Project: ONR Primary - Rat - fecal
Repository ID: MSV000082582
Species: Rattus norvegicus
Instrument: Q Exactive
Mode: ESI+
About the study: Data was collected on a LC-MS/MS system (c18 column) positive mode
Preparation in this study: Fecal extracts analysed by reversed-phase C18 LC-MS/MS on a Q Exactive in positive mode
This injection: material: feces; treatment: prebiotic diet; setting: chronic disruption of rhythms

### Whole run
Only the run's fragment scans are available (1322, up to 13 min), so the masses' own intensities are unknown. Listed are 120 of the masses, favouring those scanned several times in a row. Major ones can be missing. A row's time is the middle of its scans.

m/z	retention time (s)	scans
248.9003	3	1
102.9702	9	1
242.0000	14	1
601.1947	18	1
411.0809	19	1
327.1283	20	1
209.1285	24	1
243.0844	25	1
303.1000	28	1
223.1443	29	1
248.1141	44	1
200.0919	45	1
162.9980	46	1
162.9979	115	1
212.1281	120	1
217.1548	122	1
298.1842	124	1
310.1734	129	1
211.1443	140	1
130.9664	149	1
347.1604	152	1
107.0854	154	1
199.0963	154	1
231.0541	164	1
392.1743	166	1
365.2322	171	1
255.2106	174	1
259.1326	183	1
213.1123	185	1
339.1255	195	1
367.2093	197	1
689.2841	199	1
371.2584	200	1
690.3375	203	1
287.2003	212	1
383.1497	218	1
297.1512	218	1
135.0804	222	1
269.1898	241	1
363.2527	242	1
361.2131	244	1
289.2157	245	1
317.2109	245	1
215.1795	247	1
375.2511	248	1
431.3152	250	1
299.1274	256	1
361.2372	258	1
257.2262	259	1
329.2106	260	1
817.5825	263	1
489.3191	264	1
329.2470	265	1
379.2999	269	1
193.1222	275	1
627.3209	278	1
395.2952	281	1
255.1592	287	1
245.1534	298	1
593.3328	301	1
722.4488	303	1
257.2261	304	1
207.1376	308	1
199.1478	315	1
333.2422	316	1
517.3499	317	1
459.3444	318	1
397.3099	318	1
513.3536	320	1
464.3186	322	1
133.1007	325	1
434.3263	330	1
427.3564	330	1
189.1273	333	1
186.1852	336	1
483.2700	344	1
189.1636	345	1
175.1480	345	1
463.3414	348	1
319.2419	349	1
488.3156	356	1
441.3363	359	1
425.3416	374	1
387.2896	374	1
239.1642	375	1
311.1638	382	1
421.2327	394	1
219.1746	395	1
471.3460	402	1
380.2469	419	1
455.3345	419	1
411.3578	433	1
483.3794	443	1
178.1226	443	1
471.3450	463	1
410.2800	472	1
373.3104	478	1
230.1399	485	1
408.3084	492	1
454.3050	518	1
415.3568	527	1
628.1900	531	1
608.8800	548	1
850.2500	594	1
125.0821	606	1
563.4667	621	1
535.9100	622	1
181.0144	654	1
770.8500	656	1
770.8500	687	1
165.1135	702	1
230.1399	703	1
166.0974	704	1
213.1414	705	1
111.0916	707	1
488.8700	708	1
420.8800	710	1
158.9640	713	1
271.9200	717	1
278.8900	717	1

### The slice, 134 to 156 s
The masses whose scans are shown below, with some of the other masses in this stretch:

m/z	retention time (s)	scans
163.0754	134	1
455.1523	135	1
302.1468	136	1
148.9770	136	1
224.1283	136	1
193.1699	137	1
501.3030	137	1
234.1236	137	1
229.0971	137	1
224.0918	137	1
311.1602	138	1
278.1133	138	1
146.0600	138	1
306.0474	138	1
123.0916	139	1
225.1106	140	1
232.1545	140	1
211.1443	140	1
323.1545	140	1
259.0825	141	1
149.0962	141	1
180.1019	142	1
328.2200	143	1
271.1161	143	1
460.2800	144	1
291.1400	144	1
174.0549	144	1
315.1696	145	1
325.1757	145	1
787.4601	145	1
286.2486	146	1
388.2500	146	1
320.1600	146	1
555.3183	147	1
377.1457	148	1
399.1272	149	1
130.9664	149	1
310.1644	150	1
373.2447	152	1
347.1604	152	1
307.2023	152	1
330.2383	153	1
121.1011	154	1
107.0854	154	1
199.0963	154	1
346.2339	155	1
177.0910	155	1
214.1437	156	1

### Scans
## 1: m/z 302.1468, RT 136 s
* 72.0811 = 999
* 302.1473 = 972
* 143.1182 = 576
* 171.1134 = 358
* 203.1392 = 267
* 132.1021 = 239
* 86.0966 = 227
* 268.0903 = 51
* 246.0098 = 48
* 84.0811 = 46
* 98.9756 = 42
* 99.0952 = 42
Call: Small ions: 143.1182 C7H15N2O+, 132.1021 C6H14NO2+, 86.0966 C5H12N+, 72.0811 C4H10N+. Ranked ion formulas (unconfirmed): C11H20N5O5+ 0.08. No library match.

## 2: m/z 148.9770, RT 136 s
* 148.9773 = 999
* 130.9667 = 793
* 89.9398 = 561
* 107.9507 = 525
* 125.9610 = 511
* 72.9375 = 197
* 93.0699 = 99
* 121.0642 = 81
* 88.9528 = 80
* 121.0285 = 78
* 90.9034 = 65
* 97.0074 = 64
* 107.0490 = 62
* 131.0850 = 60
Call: Likely inorganic or metal-containing ion. (p = 0.80)

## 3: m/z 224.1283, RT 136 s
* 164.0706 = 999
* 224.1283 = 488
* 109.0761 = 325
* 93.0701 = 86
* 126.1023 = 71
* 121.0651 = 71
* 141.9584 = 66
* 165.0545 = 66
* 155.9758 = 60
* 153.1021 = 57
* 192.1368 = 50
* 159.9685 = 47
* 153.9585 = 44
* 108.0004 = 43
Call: Ion formula C12H18NO3+; adduct and structure open. Another ion of the same compound would help confirm this. (p = 0.90).
Annotated peaks:
  224.1283: C12H18NO3+ precursor
  165.0545: C9H9O3+ (loss of C3H9N)
  164.0706: C9H10NO2+ (loss of C3H8O)
  121.0651: C8H9O+
  93.0701: C7H9+

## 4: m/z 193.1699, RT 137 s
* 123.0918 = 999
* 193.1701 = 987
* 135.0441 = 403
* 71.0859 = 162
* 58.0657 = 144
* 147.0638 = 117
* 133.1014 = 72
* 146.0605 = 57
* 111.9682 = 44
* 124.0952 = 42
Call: Best ion formula, uncertain: C12H21N2+. (p = 0.88).
Annotated peaks:
  193.1701: C12H21N2+ precursor
  133.1014: C10H13+ (loss of C2H8N2)
  123.0918: C7H11N2+ (loss of C5H10)
  71.0859: C5H11+
  58.0657: C3H8N+

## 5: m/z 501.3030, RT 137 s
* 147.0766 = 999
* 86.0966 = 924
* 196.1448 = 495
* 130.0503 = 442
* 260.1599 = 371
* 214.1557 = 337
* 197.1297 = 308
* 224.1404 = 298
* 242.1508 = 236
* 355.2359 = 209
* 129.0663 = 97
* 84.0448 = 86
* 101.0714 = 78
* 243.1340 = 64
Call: Likely formula C22H40N6O7 ([M+H]+, ion C22H41N6O7+). (p = 0.98). Class: Polypeptides.
Possible structures for C22H40N6O7 [M+H]+ (probability):
  CC(C)CC(NC(=O)C(N)CCC(N)=O)C(=O)NC(CC(C)C)C(=O)NC(CCC(N)=O)C(=O)O (in silico): 11%
  CCC(C)C(NC(=O)C(N)CCC(N)=O)C(=O)NC(CC(C)C)C(=O)NC(CCC(N)=O)C(=O)O (in silico): 4%
  something else: 85%
Annotated peaks:
  260.1599: C11H22N3O4+
  243.1340: C11H19N2O4+
  242.1508: C11H20N3O3+
  224.1404: C11H18N3O2+
  214.1557: C10H20N3O2+
  196.1448: C10H18N3O+
  147.0766: C5H11N2O3+
  130.0503: C5H8NO3+
  129.0663: C5H9N2O2+
  101.0714: C4H9N2O+
  86.0966: C5H12N+
  84.0448: C4H6NO+

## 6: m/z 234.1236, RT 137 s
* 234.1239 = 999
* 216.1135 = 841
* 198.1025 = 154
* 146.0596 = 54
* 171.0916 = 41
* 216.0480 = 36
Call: Best ion formula, uncertain: C12H16N3O2+. (p = 0.62).
Annotated peaks:
  234.1239: C12H16N3O2+ precursor
  216.1135: C12H14N3O+ (loss of H2O)
  198.1025: C12H12N3+ (loss of 2 H2O)
  171.0916: C11H11N2+ (loss of CH5NO2)
  146.0596: C9H8NO+ (loss of C3H8N2O)

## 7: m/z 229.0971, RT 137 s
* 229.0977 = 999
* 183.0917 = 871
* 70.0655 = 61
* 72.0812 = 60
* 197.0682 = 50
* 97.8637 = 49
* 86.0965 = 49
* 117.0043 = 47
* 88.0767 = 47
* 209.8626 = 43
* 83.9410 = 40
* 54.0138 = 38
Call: Best ion formula, uncertain: C13H13N2O2+. (p = 0.76).
Possible structures for C13H12N2O2 [M+H]+ (probability):
  CC1=NC(C(=O)O)Cc2c1[nH]c1ccccc21: 32%
  something else: 68%
Annotated peaks:
  229.0977: C13H13N2O2+ precursor
  183.0917: C12H11N2+ (loss of CH2O2)
  70.0655: C4H8N+

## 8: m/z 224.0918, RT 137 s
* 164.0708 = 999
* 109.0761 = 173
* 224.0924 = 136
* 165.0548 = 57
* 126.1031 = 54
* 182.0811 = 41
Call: Ion formula C11H14NO4+; adduct and structure open. (p = 1.00).
Annotated peaks:
  224.0924: C11H14NO4+ precursor
  182.0811: C9H12NO3+ (loss of C2H2O)
  165.0548: C9H9O3+ (loss of C2H5NO)
  164.0708: C9H10NO2+ (loss of C2H4O2)

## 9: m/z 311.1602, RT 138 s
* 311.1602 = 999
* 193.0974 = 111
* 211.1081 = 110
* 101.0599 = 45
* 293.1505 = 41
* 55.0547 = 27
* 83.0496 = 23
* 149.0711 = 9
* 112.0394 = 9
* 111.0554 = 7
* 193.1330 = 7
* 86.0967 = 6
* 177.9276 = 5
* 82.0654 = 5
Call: Best ion formula, uncertain: C15H23N2O5+. (p = 0.68).
Possible structures for C15H22N2O5 [M+H]+ (probability):
  5-[[3-(4-carboxybutoxy)-2-pyridinyl]amino]pentanoic acid, O=C(O)CCCCNc1ncccc1OCCCCC(=O)O: 31%
  O=C(O)CCCCN(CCCCC(=O)O)c1ncccc1O (in silico): 3%
  something else: 66%
Annotated peaks:
  311.1602: C15H23N2O5+ precursor
  293.1505: C15H21N2O4+ (loss of H2O)
  211.1081: C10H15N2O3+
  193.1330: C11H17N2O+
  193.0974: C10H13N2O2+
  149.0711: C8H9N2O+
  112.0394: C5H6NO2+
  111.0554: C5H7N2O+
  101.0599: C5H9O2+
  86.0967: C5H12N+
  83.0496: C5H7O+
  82.0654: C5H8N+
  55.0547: C4H7+

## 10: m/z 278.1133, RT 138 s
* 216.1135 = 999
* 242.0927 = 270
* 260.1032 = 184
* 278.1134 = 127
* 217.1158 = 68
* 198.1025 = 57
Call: Likely formula C13H15N3O4 ([M+H]+, ion C13H16N3O4+). (p = 0.72).
Annotated peaks:
  278.1134: C13H16N3O4+ precursor
  260.1032: C13H14N3O3+ (loss of H2O)
  242.0927: C13H12N3O2+ (loss of 2 H2O)
  216.1135: C12H14N3O+ (loss of CH2O3)
  198.1025: C12H12N3+ (loss of CH4O4)

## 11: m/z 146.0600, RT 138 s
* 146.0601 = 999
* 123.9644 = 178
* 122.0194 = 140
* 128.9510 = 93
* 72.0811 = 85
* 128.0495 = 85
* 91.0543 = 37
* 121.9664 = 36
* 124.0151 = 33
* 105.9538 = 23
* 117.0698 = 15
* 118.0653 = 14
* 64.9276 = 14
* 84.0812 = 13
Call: Best ion formula, uncertain: C9H8NO+.

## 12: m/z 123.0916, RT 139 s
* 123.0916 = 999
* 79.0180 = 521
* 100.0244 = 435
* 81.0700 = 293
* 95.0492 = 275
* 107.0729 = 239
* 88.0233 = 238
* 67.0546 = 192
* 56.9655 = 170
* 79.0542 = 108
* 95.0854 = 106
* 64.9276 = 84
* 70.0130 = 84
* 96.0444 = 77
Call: Best ion formula, uncertain: C7H11N2+. A better scan would help confirm this.

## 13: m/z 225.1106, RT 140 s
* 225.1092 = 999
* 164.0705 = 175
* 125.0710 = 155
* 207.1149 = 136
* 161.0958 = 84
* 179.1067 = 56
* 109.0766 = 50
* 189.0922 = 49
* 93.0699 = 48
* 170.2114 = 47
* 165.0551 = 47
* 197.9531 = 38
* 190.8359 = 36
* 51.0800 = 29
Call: Neutral losses: CH2O2 + H2O to 161.0958. Small ions: 109.0766 C6H9N2+, 93.0699 C7H9+. No confident formula. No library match.

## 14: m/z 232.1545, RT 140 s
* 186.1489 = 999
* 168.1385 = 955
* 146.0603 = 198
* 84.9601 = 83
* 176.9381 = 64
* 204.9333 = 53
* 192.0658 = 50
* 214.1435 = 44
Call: Best ion formula, uncertain: C11H22NO4+. (p = 0.90). Class: Carboxylic acids and derivatives. A better scan would help confirm this.
Annotated peaks:
  214.1435: C11H20NO3+ (loss of H2O)
  186.1489: C10H20NO2+ (loss of CH2O2)
  168.1385: C10H18NO+ (loss of CH2O2 + H2O)

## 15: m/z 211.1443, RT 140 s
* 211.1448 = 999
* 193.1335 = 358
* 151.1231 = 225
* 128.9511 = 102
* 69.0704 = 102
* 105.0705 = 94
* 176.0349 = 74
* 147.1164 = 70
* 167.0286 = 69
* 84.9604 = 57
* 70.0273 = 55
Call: Likely formula C11H18N2O2 ([M+H]+, ion C11H19N2O2+). (p = 0.87).
Annotated peaks:
  211.1448: C11H19N2O2+ precursor
  193.1335: C11H17N2O+ (loss of H2O)
  151.1231: C9H15N2+ (loss of C2H4O2)
  105.0705: C8H9+
  69.0704: C5H9+

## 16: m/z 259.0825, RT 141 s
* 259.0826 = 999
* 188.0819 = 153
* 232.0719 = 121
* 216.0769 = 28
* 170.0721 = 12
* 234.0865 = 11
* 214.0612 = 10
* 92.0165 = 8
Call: Likely formula C12H10N4O3 ([M+H]+, ion C12H11N4O3+). (p = 0.98). Class: Pteridines and derivatives.
Possible structures for C12H10N4O3 [M+H]+ (probability):
  8-methoxy-7-methyl-1H-benzo[g]pteridine-2,4-dione, COc1cc2nc3[nH]c(=O)[nH]c(=O)c3nc2cc1C: 10%
  11-hydroxylumichrome, Cc1cc2nc3[nH]c(=O)[nH]c(=O)c3nc2cc1CO: 7%
  something else: 83%
Annotated peaks:
  259.0826: C12H11N4O3+ precursor
  232.0719: C11H10N3O3+ (loss of HCN)
  216.0769: C11H10N3O2+ (loss of HNCO)
  214.0612: C11H8N3O2+ (loss of CH3NO)
  188.0819: C10H10N3O+ (loss of C2HNO2)
  170.0721: C10H8N3+ (loss of C2H3NO3)

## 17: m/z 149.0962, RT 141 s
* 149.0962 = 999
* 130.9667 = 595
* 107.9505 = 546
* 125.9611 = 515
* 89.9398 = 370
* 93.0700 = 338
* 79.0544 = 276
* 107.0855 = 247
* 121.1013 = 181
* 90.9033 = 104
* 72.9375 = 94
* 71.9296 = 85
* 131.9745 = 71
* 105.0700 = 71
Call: Ion formula C10H13O+; adduct and structure open.

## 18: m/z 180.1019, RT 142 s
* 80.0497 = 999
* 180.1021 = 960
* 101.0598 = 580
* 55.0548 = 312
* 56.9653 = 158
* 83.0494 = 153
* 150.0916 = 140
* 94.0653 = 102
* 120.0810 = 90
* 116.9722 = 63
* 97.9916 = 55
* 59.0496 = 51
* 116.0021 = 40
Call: Ion formula C10H14NO2+; adduct and structure open. (p = 1.00).
Possible structures for C10H14NO2 [M]+ (probability):
  carboxybutylpyridinium, O=C(O)CCCC[n+]1ccccc1: 29%
  something else: 71%
Annotated peaks:
  180.1021: C10H14NO2+ precursor
  150.0916: C9H12NO+ (loss of CH2O)
  120.0810: C8H10N+ (loss of C2H4O2)
  101.0598: C5H9O2+ (loss of C5H5N)
  94.0653: C6H8N+ (loss of C4H6O2)
  83.0494: C5H7O+ (loss of C5H7NO)
  80.0497: C5H6N+
  59.0496: C3H7O+
  55.0548: C4H7+

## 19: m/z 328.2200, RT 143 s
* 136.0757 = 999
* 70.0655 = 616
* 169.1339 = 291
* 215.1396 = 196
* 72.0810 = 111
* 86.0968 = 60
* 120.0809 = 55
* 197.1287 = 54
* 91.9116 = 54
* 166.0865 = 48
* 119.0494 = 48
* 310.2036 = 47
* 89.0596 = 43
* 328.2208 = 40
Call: Small ions: 120.0809 C8H10N+, 86.0968 C5H12N+, 72.0810 C4H10N+, 70.0655 C4H8N+. No confident formula. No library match.

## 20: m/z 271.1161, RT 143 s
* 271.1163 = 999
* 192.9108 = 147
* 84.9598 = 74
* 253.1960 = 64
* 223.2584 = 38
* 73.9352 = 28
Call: Likely inorganic or metal-containing ion. A better scan would help confirm this. (p = 0.77)

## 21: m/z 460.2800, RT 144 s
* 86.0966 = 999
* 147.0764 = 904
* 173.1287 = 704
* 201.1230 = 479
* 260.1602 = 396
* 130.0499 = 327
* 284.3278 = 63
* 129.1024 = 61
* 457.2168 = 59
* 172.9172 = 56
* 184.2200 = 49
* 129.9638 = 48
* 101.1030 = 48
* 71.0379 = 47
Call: Best ion formula, uncertain: C21H44NNaO6P+. The call may need more than this one scan.

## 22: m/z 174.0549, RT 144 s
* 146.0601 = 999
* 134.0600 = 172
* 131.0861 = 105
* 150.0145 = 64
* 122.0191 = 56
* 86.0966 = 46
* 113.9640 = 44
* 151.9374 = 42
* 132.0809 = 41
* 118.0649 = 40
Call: Likely formula C10H7NO2 ([M+H]+, ion C10H8NO2+). A better scan would help confirm this. (p = 0.86).
Annotated peaks:
  146.0601: C9H8NO+ (loss of CO)
  118.0649: C8H8N+ (loss of C2O2)

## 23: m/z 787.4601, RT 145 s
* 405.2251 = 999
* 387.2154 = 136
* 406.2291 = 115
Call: Best ion formula, uncertain: C42H68NaO12+. (p = 0.67).
Annotated peaks:
  405.2251: C21H34NaO6+

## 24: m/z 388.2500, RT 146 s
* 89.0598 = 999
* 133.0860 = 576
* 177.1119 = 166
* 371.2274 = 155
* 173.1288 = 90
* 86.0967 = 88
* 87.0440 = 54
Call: Small ions: 173.1288 C8H17N2O2+, 133.0860 C6H13O3+, 89.0598 C4H9O2+, 87.0440 C4H7O2+, 86.0967 C5H12N+. Ranked ion formulas (unconfirmed): C20H38NO4S+ 0.20. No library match.

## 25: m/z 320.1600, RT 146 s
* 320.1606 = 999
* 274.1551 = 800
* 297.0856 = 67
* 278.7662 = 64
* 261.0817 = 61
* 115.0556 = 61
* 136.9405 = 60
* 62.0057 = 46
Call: Likely formula C16H21N3O4 ([M+H]+, ion C16H22N3O4+). A better scan would help confirm this. (p = 0.73).
Annotated peaks:
  320.1606: C16H22N3O4+ precursor
  274.1551: C15H20N3O2+ (loss of CH2O2)

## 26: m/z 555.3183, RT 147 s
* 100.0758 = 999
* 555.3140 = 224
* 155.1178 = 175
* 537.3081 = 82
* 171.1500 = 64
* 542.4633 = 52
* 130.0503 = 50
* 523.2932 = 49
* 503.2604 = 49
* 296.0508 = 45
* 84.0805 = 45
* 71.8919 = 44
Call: Best ion formula, uncertain: C30H43N4O6+. A better scan would help confirm this. (p = 0.69).
Annotated peaks:
  555.3140: C30H43N4O6+ precursor
  537.3081: C30H41N4O5+ (loss of H2O)
  523.2932: C29H39N4O5+ (loss of CH4O)
  171.1500: C9H19N2O+
  155.1178: C8H15N2O+
  130.0503: C5H8NO3+
  100.0758: C5H10NO+
  84.0805: C5H10N+

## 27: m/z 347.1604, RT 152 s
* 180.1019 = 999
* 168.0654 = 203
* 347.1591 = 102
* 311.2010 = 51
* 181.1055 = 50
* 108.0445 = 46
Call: Best ion formula, uncertain: C18H23N2O5+. A better scan would help confirm this. (p = 0.66).
Annotated peaks:
  347.1591: C18H23N2O5+ precursor
  180.1019: C10H14NO2+
  168.0654: C8H10NO3+
  108.0445: C6H6NO+

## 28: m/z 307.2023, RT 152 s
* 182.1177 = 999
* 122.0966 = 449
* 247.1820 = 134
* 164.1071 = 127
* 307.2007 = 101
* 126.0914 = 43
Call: Best ion formula, uncertain: C17H27N2O3+. (p = 0.51).
Annotated peaks:
  307.2007: C17H27N2O3+ precursor
  182.1177: C10H16NO2+
  164.1071: C10H14NO+
  126.0914: C7H12NO+
  122.0966: C8H12N+

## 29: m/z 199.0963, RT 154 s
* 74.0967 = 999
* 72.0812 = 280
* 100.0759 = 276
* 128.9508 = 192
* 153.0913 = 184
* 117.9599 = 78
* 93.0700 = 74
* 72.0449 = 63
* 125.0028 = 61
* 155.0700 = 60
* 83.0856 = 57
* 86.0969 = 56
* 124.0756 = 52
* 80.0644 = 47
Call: Best ion formula, uncertain: C10H15O4+. A better scan would help confirm this. Much of the strong signal is not assigned to this ion.

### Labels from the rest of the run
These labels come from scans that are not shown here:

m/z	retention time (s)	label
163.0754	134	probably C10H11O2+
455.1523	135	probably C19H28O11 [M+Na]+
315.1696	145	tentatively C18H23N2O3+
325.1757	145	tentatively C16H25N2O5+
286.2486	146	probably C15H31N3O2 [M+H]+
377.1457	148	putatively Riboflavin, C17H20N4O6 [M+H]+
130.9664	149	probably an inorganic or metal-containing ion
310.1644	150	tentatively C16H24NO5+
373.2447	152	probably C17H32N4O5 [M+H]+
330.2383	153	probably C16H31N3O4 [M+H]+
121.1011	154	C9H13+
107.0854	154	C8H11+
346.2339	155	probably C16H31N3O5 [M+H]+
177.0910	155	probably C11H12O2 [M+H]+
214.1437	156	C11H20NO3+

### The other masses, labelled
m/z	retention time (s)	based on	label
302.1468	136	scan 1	unknown
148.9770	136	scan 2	probably an inorganic or metal-containing ion
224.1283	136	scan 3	probably C12H18NO3+
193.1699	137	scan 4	tentatively C12H21N2+
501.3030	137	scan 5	probably C22H40N6O7 [M+H]+
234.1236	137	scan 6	tentatively C12H16N3O2+
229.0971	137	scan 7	tentatively C13H13N2O2+
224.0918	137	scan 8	C11H14NO4+
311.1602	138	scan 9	tentatively C15H23N2O5+
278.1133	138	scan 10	probably C13H15N3O4 [M+H]+
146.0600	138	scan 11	tentatively C9H8NO+
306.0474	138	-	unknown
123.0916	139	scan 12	tentatively C7H11N2+
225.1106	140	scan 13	unknown
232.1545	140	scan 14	tentatively C11H22NO4+
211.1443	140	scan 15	probably C11H18N2O2 [M+H]+
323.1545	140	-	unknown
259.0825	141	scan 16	probably C12H10N4O3 [M+H]+
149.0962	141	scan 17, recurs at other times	probably C10H13O+ (perhaps background, or a peak's tail)
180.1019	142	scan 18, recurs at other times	C10H14NO2+ (perhaps background, or a peak's tail)
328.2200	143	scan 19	unknown
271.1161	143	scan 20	probably an inorganic or metal-containing ion
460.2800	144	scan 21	tentatively C21H44NNaO6P+
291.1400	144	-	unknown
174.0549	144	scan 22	probably C10H7NO2 [M+H]+
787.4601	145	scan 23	tentatively C42H68NaO12+
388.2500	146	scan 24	unknown
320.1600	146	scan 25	probably C16H21N3O4 [M+H]+
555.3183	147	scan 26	tentatively C30H43N4O6+
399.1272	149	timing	probably [M+Na]+ of the molecule that gives 377.1457 (putatively Riboflavin)
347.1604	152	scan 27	tentatively C18H23N2O5+
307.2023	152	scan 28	tentatively C17H27N2O3+
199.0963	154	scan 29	tentatively C10H15O4+ (the spectrum may be mixed)

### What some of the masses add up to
- At 148 s, 2 masses probably come from one molecule, putatively Riboflavin (C17H20N4O6): 377.1457 [M+H]+ and 399.1272 [M+Na]+.